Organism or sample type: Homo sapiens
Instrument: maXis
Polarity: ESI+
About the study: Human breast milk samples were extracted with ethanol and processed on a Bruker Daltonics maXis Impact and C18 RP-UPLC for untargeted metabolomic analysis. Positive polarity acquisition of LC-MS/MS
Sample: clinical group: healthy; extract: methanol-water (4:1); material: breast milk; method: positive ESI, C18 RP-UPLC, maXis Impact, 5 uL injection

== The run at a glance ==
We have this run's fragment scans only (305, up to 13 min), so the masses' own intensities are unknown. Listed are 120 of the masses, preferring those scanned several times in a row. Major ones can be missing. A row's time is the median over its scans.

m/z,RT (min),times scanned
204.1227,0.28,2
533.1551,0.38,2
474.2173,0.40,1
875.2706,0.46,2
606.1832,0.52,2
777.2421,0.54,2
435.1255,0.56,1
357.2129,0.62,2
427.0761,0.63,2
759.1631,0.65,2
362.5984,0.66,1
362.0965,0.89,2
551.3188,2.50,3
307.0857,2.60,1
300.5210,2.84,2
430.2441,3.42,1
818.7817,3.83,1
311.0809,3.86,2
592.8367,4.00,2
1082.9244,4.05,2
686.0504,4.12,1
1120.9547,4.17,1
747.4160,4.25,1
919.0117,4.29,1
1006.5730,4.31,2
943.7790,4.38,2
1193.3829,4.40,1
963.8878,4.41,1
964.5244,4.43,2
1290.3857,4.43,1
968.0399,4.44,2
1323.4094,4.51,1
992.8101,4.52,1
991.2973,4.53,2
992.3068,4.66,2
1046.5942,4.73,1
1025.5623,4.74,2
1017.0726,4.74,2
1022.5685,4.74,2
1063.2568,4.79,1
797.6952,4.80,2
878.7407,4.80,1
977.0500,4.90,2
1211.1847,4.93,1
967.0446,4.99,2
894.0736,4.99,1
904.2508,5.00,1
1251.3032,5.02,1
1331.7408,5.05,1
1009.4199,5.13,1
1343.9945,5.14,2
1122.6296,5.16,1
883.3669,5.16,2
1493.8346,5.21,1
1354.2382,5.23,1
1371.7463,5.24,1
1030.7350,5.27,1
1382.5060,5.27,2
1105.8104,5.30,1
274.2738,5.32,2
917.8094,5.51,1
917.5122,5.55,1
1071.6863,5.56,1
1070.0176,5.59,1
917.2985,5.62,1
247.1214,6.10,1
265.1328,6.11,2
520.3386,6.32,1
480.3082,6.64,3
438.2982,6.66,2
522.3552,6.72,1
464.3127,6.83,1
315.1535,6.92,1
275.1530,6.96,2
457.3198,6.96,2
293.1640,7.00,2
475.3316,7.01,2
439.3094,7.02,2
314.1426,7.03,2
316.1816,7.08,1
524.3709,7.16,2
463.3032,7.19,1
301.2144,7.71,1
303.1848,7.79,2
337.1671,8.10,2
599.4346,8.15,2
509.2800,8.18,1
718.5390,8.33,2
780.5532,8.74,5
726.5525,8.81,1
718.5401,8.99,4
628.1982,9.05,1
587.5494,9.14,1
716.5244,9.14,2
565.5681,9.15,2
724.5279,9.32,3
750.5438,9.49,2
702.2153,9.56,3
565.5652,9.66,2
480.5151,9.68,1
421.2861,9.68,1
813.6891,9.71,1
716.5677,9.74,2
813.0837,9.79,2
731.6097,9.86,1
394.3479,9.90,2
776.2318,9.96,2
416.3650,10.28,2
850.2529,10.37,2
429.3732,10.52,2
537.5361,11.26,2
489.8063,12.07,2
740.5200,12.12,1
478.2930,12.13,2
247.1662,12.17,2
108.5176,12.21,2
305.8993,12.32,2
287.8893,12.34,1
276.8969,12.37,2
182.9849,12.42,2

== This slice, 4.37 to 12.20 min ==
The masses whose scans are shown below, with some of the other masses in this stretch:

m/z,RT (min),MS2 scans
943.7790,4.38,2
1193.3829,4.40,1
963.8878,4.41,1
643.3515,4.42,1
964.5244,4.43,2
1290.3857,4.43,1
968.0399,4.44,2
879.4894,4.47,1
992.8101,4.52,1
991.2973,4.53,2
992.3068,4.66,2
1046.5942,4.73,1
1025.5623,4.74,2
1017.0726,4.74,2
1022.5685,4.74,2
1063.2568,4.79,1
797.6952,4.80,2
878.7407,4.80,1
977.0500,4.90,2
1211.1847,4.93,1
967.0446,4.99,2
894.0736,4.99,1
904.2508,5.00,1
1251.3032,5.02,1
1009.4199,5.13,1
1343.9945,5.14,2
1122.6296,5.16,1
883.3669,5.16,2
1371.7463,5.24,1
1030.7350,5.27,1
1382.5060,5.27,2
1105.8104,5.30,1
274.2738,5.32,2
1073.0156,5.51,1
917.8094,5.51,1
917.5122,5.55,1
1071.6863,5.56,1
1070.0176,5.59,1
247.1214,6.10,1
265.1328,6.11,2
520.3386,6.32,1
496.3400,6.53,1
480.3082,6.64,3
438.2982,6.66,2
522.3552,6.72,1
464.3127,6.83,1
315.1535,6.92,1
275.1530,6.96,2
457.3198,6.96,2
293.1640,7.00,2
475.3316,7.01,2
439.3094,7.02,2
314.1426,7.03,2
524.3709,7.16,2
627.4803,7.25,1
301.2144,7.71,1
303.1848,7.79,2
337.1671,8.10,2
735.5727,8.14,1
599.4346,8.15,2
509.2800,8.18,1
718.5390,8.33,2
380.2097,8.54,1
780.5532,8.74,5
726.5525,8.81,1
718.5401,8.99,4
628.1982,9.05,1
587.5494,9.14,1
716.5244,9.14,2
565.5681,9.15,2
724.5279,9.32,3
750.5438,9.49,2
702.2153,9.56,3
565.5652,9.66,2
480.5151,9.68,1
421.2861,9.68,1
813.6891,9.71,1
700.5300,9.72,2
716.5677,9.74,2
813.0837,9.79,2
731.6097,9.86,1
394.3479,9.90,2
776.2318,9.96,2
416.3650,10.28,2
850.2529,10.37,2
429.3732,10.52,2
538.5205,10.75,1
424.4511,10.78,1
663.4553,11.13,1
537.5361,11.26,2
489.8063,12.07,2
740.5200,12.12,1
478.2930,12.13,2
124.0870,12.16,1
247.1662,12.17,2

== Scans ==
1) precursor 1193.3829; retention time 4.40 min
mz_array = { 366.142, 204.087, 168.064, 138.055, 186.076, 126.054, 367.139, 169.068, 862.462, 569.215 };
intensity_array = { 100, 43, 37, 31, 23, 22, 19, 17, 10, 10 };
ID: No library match. Formula: undetermined. Low-mass fragments fit 138.055 C7H8NO2+.

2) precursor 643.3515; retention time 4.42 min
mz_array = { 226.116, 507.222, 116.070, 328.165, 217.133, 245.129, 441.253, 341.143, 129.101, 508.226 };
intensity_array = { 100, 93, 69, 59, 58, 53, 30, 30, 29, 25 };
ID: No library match. Formula: undetermined. Low-mass fragments fit 116.070 C5H10NO2+.

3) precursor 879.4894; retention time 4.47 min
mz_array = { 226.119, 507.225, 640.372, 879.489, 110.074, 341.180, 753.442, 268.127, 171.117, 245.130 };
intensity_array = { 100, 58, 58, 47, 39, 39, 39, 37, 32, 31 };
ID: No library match. Formula: undetermined. Low-mass fragments fit 171.117 C13H15+.

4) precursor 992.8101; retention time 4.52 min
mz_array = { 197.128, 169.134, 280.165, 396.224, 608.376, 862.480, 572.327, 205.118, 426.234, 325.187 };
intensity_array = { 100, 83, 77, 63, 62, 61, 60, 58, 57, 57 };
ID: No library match. Formula: undetermined. Low-mass fragments fit 169.134 C9H17N2O+.

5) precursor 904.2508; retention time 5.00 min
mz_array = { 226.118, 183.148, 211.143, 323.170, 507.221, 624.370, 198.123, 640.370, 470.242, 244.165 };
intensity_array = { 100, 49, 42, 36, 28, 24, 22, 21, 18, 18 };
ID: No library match. Formula: undetermined.

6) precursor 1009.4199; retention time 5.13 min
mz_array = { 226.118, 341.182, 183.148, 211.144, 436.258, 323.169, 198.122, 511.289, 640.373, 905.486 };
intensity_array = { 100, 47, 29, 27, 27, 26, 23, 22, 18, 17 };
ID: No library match. Formula: undetermined.

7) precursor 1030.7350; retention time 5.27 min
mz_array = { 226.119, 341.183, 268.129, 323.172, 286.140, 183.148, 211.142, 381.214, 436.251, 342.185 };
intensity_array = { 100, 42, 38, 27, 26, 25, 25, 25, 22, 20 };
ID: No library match. Formula: undetermined.

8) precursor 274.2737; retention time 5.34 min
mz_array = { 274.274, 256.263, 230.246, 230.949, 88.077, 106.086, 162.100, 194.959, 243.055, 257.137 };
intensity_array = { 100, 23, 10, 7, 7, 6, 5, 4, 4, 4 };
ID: The ion is C16H36NO2+.

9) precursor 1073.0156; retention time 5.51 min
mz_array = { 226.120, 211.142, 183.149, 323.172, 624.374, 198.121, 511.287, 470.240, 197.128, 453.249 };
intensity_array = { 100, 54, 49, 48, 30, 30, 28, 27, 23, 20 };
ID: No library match. Formula: undetermined.

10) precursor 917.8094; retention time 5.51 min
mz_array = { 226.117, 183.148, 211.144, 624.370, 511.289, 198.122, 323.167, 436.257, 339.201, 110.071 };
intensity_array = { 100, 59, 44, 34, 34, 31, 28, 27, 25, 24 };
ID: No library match. Formula: undetermined. Low-mass fragments fit 110.071 C5H8N3+.

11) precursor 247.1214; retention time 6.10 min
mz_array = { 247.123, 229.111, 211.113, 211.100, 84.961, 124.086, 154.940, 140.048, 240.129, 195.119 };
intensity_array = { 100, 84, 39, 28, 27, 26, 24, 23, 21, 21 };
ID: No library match. Formula: undetermined. Precursor loses H2O to 229.111, 2 H2O to 211.100. Low-mass fragments fit 124.086 C6H10N3+.

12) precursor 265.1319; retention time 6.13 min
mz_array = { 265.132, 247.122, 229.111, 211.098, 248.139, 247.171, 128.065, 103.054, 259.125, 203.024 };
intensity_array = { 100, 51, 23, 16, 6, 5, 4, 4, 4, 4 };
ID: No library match. Formula: undetermined. Precursor loses H2O to 247.122, 2 H2O to 229.111. Low-mass fragments fit 103.054 C8H7+.

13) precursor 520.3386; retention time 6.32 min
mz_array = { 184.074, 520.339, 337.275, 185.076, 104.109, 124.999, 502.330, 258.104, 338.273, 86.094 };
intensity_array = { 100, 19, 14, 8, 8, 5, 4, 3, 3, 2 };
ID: Likely formula C26H50NO7P ([M+H]+, ion C26H51NO7P+). Likely class: Glycerophospholipids.
Assigned peaks: 124.999 C2H6O4P+; 184.074 C5H15NO4P+; 337.275 C21H37O3+ loss of C5H14NO4P; 502.330 C26H49NO6P+ loss of H2O; 520.339 C26H51NO7P+ (precursor)

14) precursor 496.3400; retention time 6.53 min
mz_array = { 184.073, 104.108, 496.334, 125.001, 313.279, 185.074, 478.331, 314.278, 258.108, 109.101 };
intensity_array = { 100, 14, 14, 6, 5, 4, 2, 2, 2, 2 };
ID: Level 3: LPC 16:0 | C24H50NO7P | [M+H]+. Branching and the place of the chain on the backbone are not determined.
Assigned peaks: 104.108 C5H14NO+; 125.001 C2H6O4P+; 184.073 C5H15NO4P+; 496.334 C24H51NO7P+ (precursor)

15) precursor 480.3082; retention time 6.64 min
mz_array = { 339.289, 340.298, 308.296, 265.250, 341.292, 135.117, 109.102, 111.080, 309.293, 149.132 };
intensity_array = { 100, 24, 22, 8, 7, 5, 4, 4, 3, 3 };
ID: LPE 18:1, C23H46NO7P, [M+H]+; lysophosphatidylethanolamine by its class-specific fragments.
Assigned peaks: 135.117 C10H15+; 308.296 C20H38NO+ loss of C3H9O6P; 339.289 C21H39O3+ loss of C2H8NO4P

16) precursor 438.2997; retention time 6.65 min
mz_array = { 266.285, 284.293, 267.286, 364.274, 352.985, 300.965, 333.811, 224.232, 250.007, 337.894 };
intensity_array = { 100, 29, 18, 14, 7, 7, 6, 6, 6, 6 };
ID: Tentative composition C21H45NO6P+.
Assigned peaks: 266.285 C18H36N+ loss of C3H9O6P

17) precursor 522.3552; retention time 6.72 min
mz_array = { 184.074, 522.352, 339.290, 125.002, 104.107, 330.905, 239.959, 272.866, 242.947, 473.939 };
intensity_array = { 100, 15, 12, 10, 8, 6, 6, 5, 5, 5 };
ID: lysophosphatidylcholine; LPC 18:1; C26H52NO7P; [M+H]+. Double-bond position and branching are not determined.
Assigned peaks: 104.107 C5H14NO+; 184.074 C5H15NO4P+; 339.290 C21H39O3+ loss of C5H14NO4P; 522.352 C26H53NO7P+ (precursor)

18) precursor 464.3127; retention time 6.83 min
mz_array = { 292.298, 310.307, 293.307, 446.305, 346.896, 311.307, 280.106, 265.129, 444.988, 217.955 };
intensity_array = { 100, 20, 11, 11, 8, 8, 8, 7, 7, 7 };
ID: The ion is C23H47NO6P+.

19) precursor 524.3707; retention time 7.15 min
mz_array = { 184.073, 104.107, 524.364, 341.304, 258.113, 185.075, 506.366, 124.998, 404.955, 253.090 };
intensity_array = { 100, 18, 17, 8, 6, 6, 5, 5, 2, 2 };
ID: LPC 18:0, C26H54NO7P, [M+H]+; lysophosphatidylcholine by its class-specific fragments.
Assigned peaks: 104.107 C5H14NO+; 184.073 C5H15NO4P+; 341.304 C21H41O3+ loss of C5H14NO4P

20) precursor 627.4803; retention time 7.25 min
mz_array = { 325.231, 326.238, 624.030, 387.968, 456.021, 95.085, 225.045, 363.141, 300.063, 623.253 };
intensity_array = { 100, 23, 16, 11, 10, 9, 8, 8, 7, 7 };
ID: The ion is C34H68NaO8+. A better scan would help confirm this. Some main peaks are unassigned, so the spectrum may be mixed.

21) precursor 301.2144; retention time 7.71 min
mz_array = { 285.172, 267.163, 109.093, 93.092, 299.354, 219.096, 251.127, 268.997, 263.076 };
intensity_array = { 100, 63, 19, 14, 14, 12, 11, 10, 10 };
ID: Tentative composition C20H29O2+. A better scan would help confirm this. Some main peaks are unassigned, so the spectrum may be mixed.

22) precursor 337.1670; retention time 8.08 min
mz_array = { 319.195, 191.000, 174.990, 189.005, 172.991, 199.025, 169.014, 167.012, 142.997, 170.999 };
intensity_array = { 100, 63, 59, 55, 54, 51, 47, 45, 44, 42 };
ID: Reads as metal adduct ion. A better scan would help confirm this.

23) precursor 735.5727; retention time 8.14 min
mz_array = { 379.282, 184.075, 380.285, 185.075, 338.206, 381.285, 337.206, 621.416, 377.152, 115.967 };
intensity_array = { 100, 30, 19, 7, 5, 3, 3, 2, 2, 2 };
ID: The ion is C42H80NaO8+.
Assigned peaks: 379.282 C21H40NaO4+

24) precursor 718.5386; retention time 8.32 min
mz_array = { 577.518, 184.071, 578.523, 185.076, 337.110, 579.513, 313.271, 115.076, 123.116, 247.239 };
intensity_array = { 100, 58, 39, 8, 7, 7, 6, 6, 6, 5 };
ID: The ion is C39H77NO8P+. Likely class: Glycerophospholipids.
Assigned peaks: 123.116 C9H15+; 577.518 C37H69O4+ loss of C2H8NO4P; 579.513 C33H72O5P+ loss of C6H5NO3

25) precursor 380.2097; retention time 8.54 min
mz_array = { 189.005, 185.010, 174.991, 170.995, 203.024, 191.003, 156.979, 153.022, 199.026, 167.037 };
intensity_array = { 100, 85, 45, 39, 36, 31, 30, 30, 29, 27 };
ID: Reads as metal adduct ion.

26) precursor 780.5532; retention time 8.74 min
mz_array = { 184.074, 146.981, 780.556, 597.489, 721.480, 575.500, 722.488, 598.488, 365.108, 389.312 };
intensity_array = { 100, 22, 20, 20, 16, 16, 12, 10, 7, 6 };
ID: Tentative composition C42H80NNaO8P+. Likely class: Glycerophospholipids.
Assigned peaks: 575.500 C35H68NaO4+; 597.489 C39H65O4+; 721.480 C39H71NaO8P+ loss of C3H9N; 722.488 C39H72NaO8P+•; 780.556 C42H80NNaO8P+ (precursor)

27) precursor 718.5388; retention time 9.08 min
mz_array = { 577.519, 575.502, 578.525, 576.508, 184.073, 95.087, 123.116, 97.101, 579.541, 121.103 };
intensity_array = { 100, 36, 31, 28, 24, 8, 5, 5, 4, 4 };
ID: The ion is C39H77NO8P+. Likely class: Glycerophospholipids.
Assigned peaks: 97.101 C7H13+; 123.116 C9H15+; 184.073 C5H15NO4P+; 575.502 C37H67O4+; 576.508 C33H71NO4P+ loss of C6H6O4; 577.519 C37H69O4+ loss of C2H8NO4P

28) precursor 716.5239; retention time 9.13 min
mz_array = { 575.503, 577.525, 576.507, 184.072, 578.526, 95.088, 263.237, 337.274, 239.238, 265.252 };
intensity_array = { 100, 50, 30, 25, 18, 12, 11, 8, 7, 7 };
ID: The ion is C39H75NO8P+. Likely class: Glycerophospholipids.
Assigned peaks: 184.072 C5H15NO4P+; 239.238 C16H31O+; 263.237 C18H31O+; 265.252 C18H33O+; 337.274 C21H37O3+; 575.503 C37H67O4+ loss of C2H8NO4P

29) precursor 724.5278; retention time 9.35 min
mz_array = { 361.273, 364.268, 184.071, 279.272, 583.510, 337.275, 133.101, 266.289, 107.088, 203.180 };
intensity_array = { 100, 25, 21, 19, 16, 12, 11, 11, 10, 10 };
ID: The ion is C41H75NO7P+. Likely class: Glycerophospholipids.
Assigned peaks: 133.101 C10H13+; 203.180 C15H23+; 337.275 C21H37O3+; 361.273 C23H37O3+; 583.510 C39H67O3+ loss of C2H8NO4P

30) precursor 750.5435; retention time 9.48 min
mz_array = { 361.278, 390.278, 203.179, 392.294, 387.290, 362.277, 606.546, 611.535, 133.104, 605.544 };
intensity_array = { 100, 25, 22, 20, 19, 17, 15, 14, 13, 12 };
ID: The ion is C43H77NO7P+. Likely class: Glycerophospholipids.
Assigned peaks: 203.179 C15H23+; 361.278 C26H35N+•; 387.290 C25H39O3+; 606.546 C38H72NO4+ loss of C5H5O3P

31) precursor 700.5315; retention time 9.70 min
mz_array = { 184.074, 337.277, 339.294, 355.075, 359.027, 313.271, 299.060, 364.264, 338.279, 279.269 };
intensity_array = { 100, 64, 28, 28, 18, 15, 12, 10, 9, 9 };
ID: Level 4: C39H75NO7P+.
Assigned peaks: 184.074 C5H15NO4P+; 279.269 C19H35O+; 337.277 C24H35N+•; 364.264 C25H34NO+

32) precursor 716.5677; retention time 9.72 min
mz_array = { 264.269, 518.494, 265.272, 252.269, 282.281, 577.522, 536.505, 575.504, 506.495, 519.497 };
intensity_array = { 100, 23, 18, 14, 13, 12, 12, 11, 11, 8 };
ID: Likely formula C40H77NO9 ([M+H]+, ion C40H78NO9+). Likely class: Sphingolipids.
Assigned peaks: 252.269 C17H34N+; 264.269 C18H34N+; 506.495 C33H64NO2+; 518.494 C34H64NO2+ loss of C6H14O7; 536.505 C34H66NO3+ loss of C6H12O6; 575.504 C37H67O4+; 577.522 C37H69O4+ loss of C3H9NO5

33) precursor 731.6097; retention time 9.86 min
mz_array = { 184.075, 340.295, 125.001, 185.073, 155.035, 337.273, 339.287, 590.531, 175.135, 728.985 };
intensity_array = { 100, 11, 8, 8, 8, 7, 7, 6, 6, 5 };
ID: Lipid: SM 36:1;O2 (C41H83N2O6P, [M+H]+). Only the total of carbons and double bonds is known.
Assigned peaks: 337.273 C21H37O3+

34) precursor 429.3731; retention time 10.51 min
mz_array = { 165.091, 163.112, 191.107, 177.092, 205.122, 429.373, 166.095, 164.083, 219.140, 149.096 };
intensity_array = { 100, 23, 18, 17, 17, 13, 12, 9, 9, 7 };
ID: The ion is C29H49O2+. Likely class: Prenol lipids.
Assigned peaks: 149.096 C10H13O+; 163.112 C11H15O+; 165.091 C10H13O2+; 177.092 C11H13O2+; 191.107 C12H15O2+; 205.122 C13H17O2+; 429.373 C29H49O2+ (precursor)
Possible structures for C29H48O2 [M+H]+ (probability): Cc1c(C)c2c(c(C)c1O)CCC(C)(C=CCC(C)CCCC(C)CCCC(C)C)O2: 26%; not listed: 74%

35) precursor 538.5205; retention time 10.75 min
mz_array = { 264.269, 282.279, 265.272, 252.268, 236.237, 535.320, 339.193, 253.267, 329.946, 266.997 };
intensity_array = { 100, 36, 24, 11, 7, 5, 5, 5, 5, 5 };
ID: Fragments are those of a ceramide. Mass fits Cer 18:1;O2/16:0, C34H67NO3, as [M+H]+. Double-bond positions are not determined.
Assigned peaks: 236.237 C16H30N+; 252.268 C17H34N+; 264.269 C18H34N+; 282.279 C18H36NO+

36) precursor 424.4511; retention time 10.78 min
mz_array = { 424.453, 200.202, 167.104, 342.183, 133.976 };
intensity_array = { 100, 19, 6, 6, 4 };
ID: The ion is C28H58NO+.
Assigned peaks: 200.202 C12H26NO+; 424.453 C28H58NO+ (precursor)
Possible structures for C28H57NO [M+H]+ (probability): N-hexadecyldodecanamide, CCCCCCCCCCCCCCCCNC(=O)CCCCCCCCCCC: 33%; 2-(3-tert-butyl-2-methylundecan-2-yl)oxy-N-decylethanimine, CCCCCCCCCCN=CCOC(C)(C)C(CCCCCCCC)C(C)(C)C: 4%; N,N-di(octan-4-yl)dodecanamide, CCCCCCCCCCCC(=O)N(C(CCC)CCCC)C(CCC)CCCC: 3%; not listed: 60%

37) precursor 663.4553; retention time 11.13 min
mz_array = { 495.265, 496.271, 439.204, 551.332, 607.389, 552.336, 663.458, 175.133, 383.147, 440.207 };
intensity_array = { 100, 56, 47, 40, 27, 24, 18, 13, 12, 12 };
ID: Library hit: Tris(2,4-di-tert-butylphenyl)phosphate; C42H63O4P; [M+H]+; CC(C)(C)c1ccc(OP(=O)(Oc2ccc(C(C)(C)C)cc2C(C)(C)C)Oc2ccc(C(C)(C)C)cc2C(C)(C)C)c(C(C)(C)C)c1. Regioisomers cannot be ruled out by MS2. Compound class: Organic phosphoric acids and derivatives.
Assigned peaks: 439.204 C26H32O4P+; 495.265 C30H40O4P+ loss of C12H24; 496.271 C30H41O4P+•; 552.336 C34H49O4P+•; 607.389 C38H56O4P+ loss of C4H8; 663.458 C42H64O4P+ (precursor)

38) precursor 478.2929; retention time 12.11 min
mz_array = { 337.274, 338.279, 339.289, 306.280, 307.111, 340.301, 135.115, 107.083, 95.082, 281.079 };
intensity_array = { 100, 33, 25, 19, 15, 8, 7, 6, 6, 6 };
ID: Fragments are those of a lysophosphatidylethanolamine. Mass fits LPE 18:2, C23H44NO7P, as [M+H]+.
Assigned peaks: 281.079 C10H18O7P+ loss of C13H27N; 306.280 C20H36NO+ loss of C3H9O6P; 337.274 C21H37O3+ loss of C2H8NO4P; 339.289 C21H39O3+ loss of C2H6NO4P

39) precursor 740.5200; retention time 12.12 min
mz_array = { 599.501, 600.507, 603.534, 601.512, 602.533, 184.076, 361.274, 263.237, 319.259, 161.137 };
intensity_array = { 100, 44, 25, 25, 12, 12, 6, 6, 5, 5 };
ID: The ion is C41H75NO8P+. Likely class: Glycerophospholipids.
Assigned peaks: 184.076 C12H10NO+; 263.237 C18H31O+; 361.274 C23H37O3+; 599.501 C39H67O4+ loss of C2H8NO4P; 603.534 C39H71O4+ loss of C2H4NO4P

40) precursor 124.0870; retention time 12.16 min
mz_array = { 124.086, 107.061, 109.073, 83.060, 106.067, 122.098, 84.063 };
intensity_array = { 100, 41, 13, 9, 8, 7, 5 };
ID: Likely formula C6H9N3 ([M+H]+, ion C6H10N3+).
Assigned peaks: 83.060 C4H7N2+ loss of C2H3N; 107.061 C6H7N2+ loss of NH3; 124.086 C6H10N3+ (precursor)
Possible structures for C6H9N3 [M+H]+ (probability): 2-amino-4,6-dimethylpyrimidine, Cc1cc(C)nc(N)n1: 36%; 2,5-dimethylpyrimidin-4-amine, Cc1ncc(C)c(N)n1: 15%; benzene-1,3,5-triamine, Nc1cc(N)cc(N)c1: 4%; not listed: 45%

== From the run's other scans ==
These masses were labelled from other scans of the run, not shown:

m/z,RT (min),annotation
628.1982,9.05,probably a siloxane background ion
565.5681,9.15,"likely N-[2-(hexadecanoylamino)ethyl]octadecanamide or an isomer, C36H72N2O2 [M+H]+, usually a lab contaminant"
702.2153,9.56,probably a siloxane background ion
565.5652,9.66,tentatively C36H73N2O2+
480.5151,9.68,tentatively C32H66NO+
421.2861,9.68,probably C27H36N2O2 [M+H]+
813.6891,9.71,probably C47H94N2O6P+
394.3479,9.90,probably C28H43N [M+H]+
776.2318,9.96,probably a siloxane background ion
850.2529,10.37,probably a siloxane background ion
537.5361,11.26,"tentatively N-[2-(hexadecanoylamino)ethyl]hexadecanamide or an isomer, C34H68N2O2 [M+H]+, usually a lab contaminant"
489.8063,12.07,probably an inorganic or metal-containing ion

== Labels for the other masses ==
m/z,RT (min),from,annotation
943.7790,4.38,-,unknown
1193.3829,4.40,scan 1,unknown
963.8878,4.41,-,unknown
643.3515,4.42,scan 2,unknown
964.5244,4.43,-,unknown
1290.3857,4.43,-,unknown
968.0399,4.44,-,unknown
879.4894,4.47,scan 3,unknown
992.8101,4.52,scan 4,unknown
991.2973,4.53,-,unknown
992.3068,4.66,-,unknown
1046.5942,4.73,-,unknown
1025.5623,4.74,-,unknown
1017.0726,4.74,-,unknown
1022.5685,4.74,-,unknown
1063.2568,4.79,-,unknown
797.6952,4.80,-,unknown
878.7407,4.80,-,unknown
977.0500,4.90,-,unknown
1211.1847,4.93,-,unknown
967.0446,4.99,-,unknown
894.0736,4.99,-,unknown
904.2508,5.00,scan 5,unknown
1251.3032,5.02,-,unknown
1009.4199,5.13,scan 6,unknown
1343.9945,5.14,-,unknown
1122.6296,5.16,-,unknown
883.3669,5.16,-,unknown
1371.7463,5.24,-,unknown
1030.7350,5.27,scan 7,unknown
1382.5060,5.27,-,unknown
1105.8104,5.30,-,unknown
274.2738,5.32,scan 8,probably C16H36NO2+
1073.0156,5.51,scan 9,unknown
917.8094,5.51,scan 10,unknown
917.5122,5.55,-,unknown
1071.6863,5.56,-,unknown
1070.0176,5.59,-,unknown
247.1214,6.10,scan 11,unknown
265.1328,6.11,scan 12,unknown
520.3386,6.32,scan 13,probably C26H50NO7P [M+H]+
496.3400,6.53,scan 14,"LPC 16:0, C24H50NO7P [M+H]+"
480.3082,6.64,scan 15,"LPE 18:1, C23H46NO7P [M+H]+"
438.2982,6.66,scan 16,tentatively C21H45NO6P+
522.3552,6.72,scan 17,"LPC 18:1, C26H52NO7P [M+H]+"
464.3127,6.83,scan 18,probably C23H47NO6P+
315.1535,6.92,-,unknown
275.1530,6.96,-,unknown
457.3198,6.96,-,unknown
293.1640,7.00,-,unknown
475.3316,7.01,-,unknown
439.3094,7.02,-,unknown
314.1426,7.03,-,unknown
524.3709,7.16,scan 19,"LPC 18:0, C26H54NO7P [M+H]+"
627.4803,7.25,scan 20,probably C34H68NaO8+ (the spectrum may be mixed)
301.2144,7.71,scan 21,tentatively C20H29O2+ (the spectrum may be mixed)
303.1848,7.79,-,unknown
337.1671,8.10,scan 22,probably a metal adduct ion
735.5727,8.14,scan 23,C42H80NaO8+
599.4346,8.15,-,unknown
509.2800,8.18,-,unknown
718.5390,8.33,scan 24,C39H77NO8P+
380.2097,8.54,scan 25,probably a metal adduct ion
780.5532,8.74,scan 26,tentatively C42H80NNaO8P+
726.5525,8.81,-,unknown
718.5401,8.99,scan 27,C39H77NO8P+
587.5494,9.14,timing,"probably [M+Na]+ of the molecule that gives 565.5681 (likely N-[2-(hexadecanoylamino)ethyl]octadecanamide or an isomer), usually a lab contaminant"
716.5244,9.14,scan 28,C39H75NO8P+
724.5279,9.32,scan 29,C41H75NO7P+
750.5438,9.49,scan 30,C43H77NO7P+
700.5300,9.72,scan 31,C39H75NO7P+
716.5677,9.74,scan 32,probably C40H77NO9 [M+H]+
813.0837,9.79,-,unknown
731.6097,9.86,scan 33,"SM 36:1;O2, C41H83N2O6P [M+H]+"
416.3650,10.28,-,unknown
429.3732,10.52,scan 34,C29H49O2+
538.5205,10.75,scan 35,"Cer 18:1;O2/16:0, C34H67NO3 [M+H]+"
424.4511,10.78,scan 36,C28H58NO+
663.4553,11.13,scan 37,"putatively Tris(2,4-di-tert-butylphenyl)phosphate, C42H63O4P [M+H]+, usually a lab contaminant"
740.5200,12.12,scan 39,C41H75NO8P+
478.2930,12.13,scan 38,"LPE 18:2, C23H44NO7P [M+H]+"
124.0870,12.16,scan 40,probably C6H9N3 [M+H]+
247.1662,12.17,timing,probably [2M+H]+ of the molecule that gives 124.0870 (C6H9N3)

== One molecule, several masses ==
- At 9.15 min, 2 masses probably come from one molecule, likely N-[2-(hexadecanoylamino)ethyl]octadecanamide or an isomer (C36H72N2O2), usually a lab contaminant: 565.5681 [M+H]+ and 587.5494 [M+Na]+.
- At 12.16 min, 2 masses probably come from one molecule, C6H9N3: 124.0870 [M+H]+ and 247.1662 [2M+H]+.